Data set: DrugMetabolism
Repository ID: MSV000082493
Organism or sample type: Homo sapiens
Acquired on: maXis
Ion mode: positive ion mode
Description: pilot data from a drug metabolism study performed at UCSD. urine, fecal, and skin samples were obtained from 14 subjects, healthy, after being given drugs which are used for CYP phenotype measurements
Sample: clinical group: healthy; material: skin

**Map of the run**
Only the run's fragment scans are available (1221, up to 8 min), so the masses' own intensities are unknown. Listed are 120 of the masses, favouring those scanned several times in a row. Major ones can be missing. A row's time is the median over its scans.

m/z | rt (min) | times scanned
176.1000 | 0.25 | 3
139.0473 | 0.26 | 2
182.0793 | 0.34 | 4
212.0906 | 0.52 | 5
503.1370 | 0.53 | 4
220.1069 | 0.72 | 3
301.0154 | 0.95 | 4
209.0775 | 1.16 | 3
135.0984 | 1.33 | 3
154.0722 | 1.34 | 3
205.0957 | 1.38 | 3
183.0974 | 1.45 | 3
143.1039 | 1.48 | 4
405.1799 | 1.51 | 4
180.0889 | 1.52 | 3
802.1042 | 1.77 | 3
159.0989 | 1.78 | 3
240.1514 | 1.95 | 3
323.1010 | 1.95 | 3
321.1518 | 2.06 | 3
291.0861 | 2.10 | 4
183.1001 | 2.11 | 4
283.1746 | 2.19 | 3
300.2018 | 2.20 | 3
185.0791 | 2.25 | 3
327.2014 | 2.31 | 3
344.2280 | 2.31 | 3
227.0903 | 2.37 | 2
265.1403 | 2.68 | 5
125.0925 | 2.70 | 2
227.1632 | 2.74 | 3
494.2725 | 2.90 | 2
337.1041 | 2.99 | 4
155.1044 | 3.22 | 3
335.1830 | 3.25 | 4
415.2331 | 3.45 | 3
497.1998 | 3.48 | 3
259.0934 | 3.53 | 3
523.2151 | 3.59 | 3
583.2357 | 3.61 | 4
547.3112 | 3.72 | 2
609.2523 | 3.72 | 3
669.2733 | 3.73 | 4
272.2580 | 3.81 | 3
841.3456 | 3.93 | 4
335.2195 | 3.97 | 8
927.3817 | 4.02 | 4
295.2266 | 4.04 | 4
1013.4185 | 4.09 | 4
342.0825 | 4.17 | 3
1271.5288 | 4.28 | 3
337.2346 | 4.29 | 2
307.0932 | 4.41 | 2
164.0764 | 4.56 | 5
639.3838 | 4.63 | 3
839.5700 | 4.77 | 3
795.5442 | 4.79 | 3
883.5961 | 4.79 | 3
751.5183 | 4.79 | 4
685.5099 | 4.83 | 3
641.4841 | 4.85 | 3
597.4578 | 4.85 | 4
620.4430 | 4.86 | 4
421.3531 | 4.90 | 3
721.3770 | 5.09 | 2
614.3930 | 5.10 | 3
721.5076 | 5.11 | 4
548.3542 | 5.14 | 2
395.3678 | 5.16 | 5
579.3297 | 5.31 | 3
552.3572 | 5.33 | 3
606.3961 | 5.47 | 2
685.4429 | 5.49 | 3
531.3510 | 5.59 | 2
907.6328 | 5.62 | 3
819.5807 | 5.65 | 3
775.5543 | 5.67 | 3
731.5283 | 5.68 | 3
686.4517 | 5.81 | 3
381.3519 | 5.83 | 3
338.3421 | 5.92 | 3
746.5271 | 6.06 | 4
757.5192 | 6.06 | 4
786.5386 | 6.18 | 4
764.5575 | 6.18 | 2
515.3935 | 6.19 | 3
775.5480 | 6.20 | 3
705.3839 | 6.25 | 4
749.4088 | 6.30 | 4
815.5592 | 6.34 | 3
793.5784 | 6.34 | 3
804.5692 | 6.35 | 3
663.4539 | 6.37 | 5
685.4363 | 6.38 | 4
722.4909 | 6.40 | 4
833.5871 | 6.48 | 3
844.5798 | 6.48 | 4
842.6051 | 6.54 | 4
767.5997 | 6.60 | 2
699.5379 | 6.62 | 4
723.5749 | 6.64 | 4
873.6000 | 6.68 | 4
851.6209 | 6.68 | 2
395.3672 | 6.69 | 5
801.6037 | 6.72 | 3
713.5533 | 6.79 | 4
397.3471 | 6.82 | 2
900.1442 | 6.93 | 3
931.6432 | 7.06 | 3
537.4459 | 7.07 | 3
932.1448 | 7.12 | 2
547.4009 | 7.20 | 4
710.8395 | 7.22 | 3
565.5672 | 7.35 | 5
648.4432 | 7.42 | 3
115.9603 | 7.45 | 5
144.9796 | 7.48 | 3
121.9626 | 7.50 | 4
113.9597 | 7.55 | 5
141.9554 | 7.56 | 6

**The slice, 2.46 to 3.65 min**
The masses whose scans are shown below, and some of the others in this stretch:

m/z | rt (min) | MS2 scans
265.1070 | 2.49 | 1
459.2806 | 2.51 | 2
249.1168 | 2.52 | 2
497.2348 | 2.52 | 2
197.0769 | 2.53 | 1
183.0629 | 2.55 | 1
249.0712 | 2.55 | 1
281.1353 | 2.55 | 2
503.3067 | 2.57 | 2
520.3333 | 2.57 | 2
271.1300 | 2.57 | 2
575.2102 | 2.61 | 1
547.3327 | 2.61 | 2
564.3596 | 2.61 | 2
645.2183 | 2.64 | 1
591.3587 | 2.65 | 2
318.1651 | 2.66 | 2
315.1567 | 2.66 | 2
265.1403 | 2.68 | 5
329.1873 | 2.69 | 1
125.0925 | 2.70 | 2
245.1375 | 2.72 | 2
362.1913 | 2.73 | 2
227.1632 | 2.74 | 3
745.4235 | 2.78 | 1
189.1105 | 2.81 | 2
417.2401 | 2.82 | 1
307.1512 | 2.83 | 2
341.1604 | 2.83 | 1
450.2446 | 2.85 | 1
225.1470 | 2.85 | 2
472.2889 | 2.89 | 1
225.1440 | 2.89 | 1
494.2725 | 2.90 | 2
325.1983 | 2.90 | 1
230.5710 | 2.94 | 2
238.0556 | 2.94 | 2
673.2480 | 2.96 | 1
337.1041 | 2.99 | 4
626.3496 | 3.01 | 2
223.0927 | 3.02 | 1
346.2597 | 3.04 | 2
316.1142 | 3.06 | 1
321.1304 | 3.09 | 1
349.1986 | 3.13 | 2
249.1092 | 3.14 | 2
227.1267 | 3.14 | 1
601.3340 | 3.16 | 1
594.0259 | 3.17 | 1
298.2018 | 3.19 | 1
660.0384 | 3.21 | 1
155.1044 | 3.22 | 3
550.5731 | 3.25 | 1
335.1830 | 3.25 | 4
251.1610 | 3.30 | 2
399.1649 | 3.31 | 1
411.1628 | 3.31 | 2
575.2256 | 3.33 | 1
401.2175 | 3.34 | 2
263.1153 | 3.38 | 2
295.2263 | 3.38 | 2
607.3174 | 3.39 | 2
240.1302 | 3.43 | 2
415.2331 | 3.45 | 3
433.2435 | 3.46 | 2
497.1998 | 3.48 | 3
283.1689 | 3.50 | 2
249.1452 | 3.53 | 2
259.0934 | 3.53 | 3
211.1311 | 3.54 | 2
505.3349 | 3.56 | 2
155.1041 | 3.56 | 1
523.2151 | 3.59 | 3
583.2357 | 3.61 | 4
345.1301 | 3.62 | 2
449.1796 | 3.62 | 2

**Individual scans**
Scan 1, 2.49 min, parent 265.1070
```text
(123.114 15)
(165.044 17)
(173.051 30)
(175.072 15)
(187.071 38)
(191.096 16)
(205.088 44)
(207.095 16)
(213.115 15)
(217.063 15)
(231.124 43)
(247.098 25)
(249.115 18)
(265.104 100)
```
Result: Ion formula C14H17O5+; adduct and structure open. This scan alone may not settle the call. Much of the strong signal is not assigned to this ion.

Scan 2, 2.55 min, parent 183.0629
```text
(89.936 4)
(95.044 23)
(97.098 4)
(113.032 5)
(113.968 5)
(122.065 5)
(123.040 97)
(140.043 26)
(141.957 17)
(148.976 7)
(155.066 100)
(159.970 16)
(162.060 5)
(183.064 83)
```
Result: Ion formula probably C9H11O4+. This scan alone may not settle the call.

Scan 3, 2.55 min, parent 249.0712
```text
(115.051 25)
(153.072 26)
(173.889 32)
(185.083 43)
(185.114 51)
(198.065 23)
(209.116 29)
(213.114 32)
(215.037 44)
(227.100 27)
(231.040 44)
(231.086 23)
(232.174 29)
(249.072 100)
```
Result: Ion formula C11H14NaO5+; adduct and structure open. This ion alone may not settle the call.

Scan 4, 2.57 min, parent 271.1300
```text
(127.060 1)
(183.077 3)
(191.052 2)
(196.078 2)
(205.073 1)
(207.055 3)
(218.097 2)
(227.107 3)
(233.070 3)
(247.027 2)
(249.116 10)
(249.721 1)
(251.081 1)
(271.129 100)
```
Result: Ion formula probably C15H20NaO3+. This ion alone may not settle the call.

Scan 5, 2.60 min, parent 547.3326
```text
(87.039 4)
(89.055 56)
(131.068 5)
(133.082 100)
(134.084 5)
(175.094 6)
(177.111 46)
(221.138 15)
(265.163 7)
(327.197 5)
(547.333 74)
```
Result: Ion formula C24H51O13+; adduct and structure open. This scan alone may not settle the call. Much of the strong signal is not assigned to this ion.

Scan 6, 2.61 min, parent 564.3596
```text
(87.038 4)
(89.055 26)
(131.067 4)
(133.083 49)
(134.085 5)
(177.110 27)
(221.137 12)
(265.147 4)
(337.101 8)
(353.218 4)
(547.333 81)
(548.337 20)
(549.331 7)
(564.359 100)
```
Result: Likely dodecaethylene glycol, OCCOCCOCCOCCOCCOCCOCCOCCOCCOCCOCCOCCO (C24H50O13, [M+NH4]+). This scan alone may not settle the call. (p = 0.79).
Structure candidates for C24H50O13 [M+NH4]+, most likely first:
- dodecaethylene glycol, OCCOCCOCCOCCOCCOCCOCCOCCOCCOCCOCCOCCO: 0.79
- none of these: 0.21
Annotated peaks:
- 564.359: C24H54NO13+ precursor
- 547.333: C24H51O13+ (loss of NH3)
- 221.137: C10H21O5+ (*CCOCCOCCOCCOCCO)
- 177.110: C8H17O4+ (*CCOCCOCCOCCO)

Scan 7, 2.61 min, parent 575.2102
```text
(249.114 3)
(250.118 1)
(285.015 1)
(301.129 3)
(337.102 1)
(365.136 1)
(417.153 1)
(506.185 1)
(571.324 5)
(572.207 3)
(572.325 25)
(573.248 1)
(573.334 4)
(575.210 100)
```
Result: Ion formula probably C27H36NaO12+. This scan alone may not settle the call.

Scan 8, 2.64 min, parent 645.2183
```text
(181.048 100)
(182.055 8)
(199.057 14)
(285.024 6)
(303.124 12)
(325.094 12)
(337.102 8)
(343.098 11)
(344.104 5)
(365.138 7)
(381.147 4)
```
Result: Ion C32H37O14+, likely [M+H]+ of C32H36O14; structure open. (p = 0.72).
Annotated peaks:
- 365.138: C22H21O5+
- 285.024: C11H9O9+
- 181.048: C9H9O4+

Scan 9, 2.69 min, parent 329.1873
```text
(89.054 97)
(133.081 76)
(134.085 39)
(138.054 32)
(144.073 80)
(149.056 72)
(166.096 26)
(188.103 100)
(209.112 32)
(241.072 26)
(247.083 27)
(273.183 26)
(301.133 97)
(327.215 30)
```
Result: Unknown.

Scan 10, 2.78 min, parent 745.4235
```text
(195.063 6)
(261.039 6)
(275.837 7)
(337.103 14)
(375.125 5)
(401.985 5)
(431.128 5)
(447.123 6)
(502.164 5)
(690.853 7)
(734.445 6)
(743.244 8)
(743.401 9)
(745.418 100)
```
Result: Ion formula probably C32H66NaO17+. This ion alone may not settle the call.

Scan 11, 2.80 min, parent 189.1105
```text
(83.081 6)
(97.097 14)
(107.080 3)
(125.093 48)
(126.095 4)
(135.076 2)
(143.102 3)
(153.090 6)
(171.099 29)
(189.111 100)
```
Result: [M+H]+, C9H16O4, C(CCCCCCC(=O)O)C(=O)O, Azelaic acid [level 2] Lipid shorthand: FA 9:1;O2. Class: Lipids and lipid-like molecules / Fatty Acyls.
Annotated peaks:
- 189.111: C9H17O4+ precursor
- 171.099: C9H15O3+ (loss of H2O)
- 153.090: C9H13O2+ (loss of 2 H2O)

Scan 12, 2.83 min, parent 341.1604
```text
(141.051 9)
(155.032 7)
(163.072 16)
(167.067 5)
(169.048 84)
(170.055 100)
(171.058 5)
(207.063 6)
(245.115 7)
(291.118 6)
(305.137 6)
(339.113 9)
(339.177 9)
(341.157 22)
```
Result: Ion C17H25O7+, likely [M+H]+ of C17H24O7; structure open. (p = 0.84).
Annotated peaks:
- 341.157: C17H25O7+ precursor
- 305.137: C17H21O5+ (loss of 2 H2O)
- 291.118: C16H19O5+
- 245.115: C15H17O3+
- 207.063: C11H11O4+
- 169.048: C8H9O4+
- 155.032: C7H7O4+

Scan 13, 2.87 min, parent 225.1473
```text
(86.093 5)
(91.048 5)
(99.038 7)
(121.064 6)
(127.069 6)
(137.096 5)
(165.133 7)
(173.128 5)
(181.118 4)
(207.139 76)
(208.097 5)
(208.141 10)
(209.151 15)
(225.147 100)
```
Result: Ion C13H21O3+, likely [M+H]+ of C13H20O3; structure open. This scan alone may not settle the call. (p = 0.89).
Annotated peaks:
- 225.147: C13H21O3+ precursor
- 207.139: C13H19O2+ (loss of H2O)
- 137.096: C9H13O+ (loss of C4H8O2)
- 121.064: C8H9O+

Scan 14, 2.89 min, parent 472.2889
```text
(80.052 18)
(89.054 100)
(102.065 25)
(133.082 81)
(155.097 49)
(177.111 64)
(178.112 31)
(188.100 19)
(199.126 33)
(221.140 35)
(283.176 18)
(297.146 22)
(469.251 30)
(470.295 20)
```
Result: Unassigned.

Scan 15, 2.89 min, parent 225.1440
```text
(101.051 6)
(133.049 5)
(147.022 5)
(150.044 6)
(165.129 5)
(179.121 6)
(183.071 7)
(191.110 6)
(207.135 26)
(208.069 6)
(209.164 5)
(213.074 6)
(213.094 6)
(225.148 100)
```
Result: Ranked ion formulas (unconfirmed): C8H21N2O5+ 0.09.

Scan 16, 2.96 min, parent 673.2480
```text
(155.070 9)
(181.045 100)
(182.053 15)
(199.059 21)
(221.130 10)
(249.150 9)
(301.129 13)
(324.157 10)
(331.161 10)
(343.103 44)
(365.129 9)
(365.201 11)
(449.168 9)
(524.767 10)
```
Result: Ion formula probably C34H41O14+. This scan alone may not settle the call. Much of the strong signal is not assigned to this ion.

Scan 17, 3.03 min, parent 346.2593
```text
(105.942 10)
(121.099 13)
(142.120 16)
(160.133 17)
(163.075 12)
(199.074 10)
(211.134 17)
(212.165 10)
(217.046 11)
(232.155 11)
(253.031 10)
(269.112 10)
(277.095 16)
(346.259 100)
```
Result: Ion formula C18H36NO5+; adduct and structure open. This scan alone may not settle the call.

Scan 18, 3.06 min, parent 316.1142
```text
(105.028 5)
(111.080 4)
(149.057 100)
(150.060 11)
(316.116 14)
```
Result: Ion formula probably C15H19NNaO5+. (p = 0.89). Likely class: Benzene and substituted derivatives. This ion alone may not settle the call.
Annotated peaks:
- 316.116: C15H19NNaO5+ precursor
- 111.080: C7H11O+

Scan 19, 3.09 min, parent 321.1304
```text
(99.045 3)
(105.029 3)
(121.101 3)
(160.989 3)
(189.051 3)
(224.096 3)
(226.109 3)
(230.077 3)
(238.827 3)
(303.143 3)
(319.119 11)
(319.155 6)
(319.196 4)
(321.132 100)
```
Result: Fragments with one fitting formula: 121.101 C9H13+, 99.045 C5H7O2+.

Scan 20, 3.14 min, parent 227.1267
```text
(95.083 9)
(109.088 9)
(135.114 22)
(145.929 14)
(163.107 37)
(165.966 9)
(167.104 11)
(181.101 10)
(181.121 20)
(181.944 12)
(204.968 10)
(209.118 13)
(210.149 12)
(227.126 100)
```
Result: Ion formula probably C12H19O4+.

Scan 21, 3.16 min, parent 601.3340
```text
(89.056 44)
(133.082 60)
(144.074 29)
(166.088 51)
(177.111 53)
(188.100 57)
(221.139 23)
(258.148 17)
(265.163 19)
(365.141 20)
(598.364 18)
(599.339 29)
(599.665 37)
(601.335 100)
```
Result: Ion formula probably C32H50NaO9+. This ion alone may not settle the call.

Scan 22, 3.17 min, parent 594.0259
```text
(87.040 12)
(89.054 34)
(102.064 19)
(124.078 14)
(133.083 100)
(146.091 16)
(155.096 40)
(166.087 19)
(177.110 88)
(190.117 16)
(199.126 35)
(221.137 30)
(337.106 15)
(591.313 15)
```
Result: Fragments with one fitting formula: 102.064 C3H8N3O+.

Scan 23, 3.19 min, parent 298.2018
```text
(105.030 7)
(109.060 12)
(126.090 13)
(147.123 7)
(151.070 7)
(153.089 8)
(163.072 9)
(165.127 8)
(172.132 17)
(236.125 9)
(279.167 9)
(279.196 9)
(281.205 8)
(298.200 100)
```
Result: Ion formula probably C16H28NO4+.

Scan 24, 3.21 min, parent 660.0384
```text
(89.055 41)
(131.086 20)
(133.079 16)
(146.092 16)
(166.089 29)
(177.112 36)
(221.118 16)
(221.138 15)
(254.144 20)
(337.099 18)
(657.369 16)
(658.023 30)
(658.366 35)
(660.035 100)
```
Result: Fragments with one fitting formula: 131.086 C10H11+.

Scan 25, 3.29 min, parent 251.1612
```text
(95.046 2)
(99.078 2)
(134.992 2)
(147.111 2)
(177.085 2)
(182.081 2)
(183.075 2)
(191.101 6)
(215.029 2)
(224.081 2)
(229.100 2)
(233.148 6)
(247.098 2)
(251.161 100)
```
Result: Fragments with one fitting formula: 147.111 C6H15N2O2+.

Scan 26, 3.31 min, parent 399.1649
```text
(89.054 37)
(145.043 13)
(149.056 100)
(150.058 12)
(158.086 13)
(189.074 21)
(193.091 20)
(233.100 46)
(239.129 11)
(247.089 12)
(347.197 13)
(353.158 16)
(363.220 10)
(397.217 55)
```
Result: Ion formula C19H27O9+; adduct and structure open. This scan alone may not settle the call. Much of the strong signal is not assigned to this ion.

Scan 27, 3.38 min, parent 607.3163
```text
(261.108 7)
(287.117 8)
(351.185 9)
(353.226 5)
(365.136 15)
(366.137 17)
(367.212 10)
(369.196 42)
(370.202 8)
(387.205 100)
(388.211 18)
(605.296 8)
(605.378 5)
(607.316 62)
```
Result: Ion formula probably C33H43N4O7+. This scan alone may not settle the call. (p = 0.71).
Annotated peaks:
- 607.316: C33H43N4O7+ precursor
- 388.211: C22H30NO5+
- 369.196: C25H25N2O+
- 287.117: C19H15N2O+
- 261.108: C10H17N2O6+

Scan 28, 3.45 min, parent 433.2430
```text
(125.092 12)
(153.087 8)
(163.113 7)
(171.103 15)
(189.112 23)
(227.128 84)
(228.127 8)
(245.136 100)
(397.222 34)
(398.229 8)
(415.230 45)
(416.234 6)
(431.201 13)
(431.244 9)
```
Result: Ion formula probably C21H37O9+.
Annotated peaks:
- 415.230: C21H35O8+ (loss of H2O)
- 397.222: C21H33O7+ (loss of 2 H2O)
- 245.136: C12H21O5+
- 227.128: C12H19O4+
- 189.112: C9H17O4+

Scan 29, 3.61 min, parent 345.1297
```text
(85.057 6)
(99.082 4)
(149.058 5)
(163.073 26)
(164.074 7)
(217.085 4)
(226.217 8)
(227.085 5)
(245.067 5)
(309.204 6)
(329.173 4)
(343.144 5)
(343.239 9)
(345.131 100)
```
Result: Ion formula probably C17H22NaO6+. This scan alone may not settle the call.

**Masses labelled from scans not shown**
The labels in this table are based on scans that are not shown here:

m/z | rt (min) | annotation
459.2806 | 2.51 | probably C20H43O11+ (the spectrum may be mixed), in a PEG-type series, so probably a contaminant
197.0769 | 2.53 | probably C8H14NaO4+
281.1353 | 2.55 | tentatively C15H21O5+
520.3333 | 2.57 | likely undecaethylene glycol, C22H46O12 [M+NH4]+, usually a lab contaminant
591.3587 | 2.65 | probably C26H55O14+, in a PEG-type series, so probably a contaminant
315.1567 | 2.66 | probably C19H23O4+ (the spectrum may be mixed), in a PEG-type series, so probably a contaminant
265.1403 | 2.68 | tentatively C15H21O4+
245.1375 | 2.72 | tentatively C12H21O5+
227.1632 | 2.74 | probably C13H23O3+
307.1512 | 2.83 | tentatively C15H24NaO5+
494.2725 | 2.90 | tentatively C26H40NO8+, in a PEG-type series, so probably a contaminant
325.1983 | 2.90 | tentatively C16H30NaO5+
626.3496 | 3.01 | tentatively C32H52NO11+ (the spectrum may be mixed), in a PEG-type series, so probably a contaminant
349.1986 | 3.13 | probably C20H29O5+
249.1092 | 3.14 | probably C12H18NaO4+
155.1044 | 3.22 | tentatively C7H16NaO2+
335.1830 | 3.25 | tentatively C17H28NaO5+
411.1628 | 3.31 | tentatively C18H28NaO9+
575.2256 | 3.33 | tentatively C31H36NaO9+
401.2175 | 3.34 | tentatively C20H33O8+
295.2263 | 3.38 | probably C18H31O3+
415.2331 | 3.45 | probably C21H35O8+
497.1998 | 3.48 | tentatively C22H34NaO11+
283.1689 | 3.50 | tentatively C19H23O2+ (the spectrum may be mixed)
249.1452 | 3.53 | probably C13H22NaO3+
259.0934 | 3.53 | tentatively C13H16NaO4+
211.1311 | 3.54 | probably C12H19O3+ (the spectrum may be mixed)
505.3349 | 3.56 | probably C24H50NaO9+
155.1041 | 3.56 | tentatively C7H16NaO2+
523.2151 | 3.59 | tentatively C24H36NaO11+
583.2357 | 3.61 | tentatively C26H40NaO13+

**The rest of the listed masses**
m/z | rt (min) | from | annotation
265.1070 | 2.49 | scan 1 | probably C14H17O5+ (the spectrum may be mixed)
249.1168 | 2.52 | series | likely an ethoxylated polymer, one of a series 44.026 Da apart in neutral mass
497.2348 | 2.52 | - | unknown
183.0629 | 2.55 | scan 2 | tentatively C9H11O4+
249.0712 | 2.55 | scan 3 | probably C11H14NaO5+
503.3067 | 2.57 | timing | probably [M+H]+ of the molecule that gives 520.3333 (likely undecaethylene glycol), usually a lab contaminant
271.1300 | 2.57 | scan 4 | tentatively C15H20NaO3+, in a PEG-type series, so probably a contaminant
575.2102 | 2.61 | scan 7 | tentatively C27H36NaO12+
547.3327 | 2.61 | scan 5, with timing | probably [M+H]+ of the molecule that gives 564.3596 (likely dodecaethylene glycol), usually a lab contaminant
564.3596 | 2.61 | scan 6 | likely dodecaethylene glycol, C24H50O13 [M+NH4]+, usually a lab contaminant
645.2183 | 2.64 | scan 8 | probably C32H36O14 [M+H]+
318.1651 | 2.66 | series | likely an ethoxylated polymer, one of a series 44.026 Da apart in neutral mass
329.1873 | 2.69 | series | likely an ethoxylated polymer, one of a series 44.026 Da apart in neutral mass
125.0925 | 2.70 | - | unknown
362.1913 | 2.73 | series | likely an ethoxylated polymer, one of a series 44.026 Da apart in neutral mass
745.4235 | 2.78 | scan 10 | tentatively C32H66NaO17+
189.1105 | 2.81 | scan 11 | putatively Azelaic acid, C9H16O4 [M+H]+
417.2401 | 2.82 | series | likely an ethoxylated polymer, one of a series 44.026 Da apart in neutral mass
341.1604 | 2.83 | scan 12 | probably C17H24O7 [M+H]+
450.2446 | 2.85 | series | likely an ethoxylated polymer, one of a series 44.026 Da apart in neutral mass
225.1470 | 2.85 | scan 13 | probably C13H20O3 [M+H]+
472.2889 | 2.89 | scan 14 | unknown
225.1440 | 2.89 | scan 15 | unknown
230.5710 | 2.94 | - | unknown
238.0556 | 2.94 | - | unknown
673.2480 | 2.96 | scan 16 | tentatively C34H41O14+ (the spectrum may be mixed)
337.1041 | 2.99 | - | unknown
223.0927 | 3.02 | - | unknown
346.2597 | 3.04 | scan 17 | probably C18H36NO5+
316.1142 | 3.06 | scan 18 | tentatively C15H19NNaO5+
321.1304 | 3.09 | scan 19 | unknown
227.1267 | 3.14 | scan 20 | tentatively C12H19O4+
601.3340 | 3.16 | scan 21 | tentatively C32H50NaO9+
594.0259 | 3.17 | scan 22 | unknown
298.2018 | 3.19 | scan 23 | tentatively C16H28NO4+
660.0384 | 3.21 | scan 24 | unknown
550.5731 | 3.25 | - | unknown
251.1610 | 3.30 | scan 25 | unknown
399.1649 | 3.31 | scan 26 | probably C19H27O9+ (the spectrum may be mixed)
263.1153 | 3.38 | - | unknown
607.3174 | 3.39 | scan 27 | tentatively C33H43N4O7+
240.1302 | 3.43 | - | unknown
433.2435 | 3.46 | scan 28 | tentatively C21H37O9+
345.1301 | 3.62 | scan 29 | tentatively C17H22NaO6+
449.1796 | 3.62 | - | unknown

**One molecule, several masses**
- At 2.57 min, 2 masses probably come from one molecule, likely undecaethylene glycol (C22H46O12), usually a lab contaminant: 520.3333 [M+NH4]+ and 503.3067 [M+H]+.
- At 2.61 min, 2 masses probably come from one molecule, likely dodecaethylene glycol (C24H50O13), usually a lab contaminant: 564.3596 [M+NH4]+ and 547.3327 [M+H]+.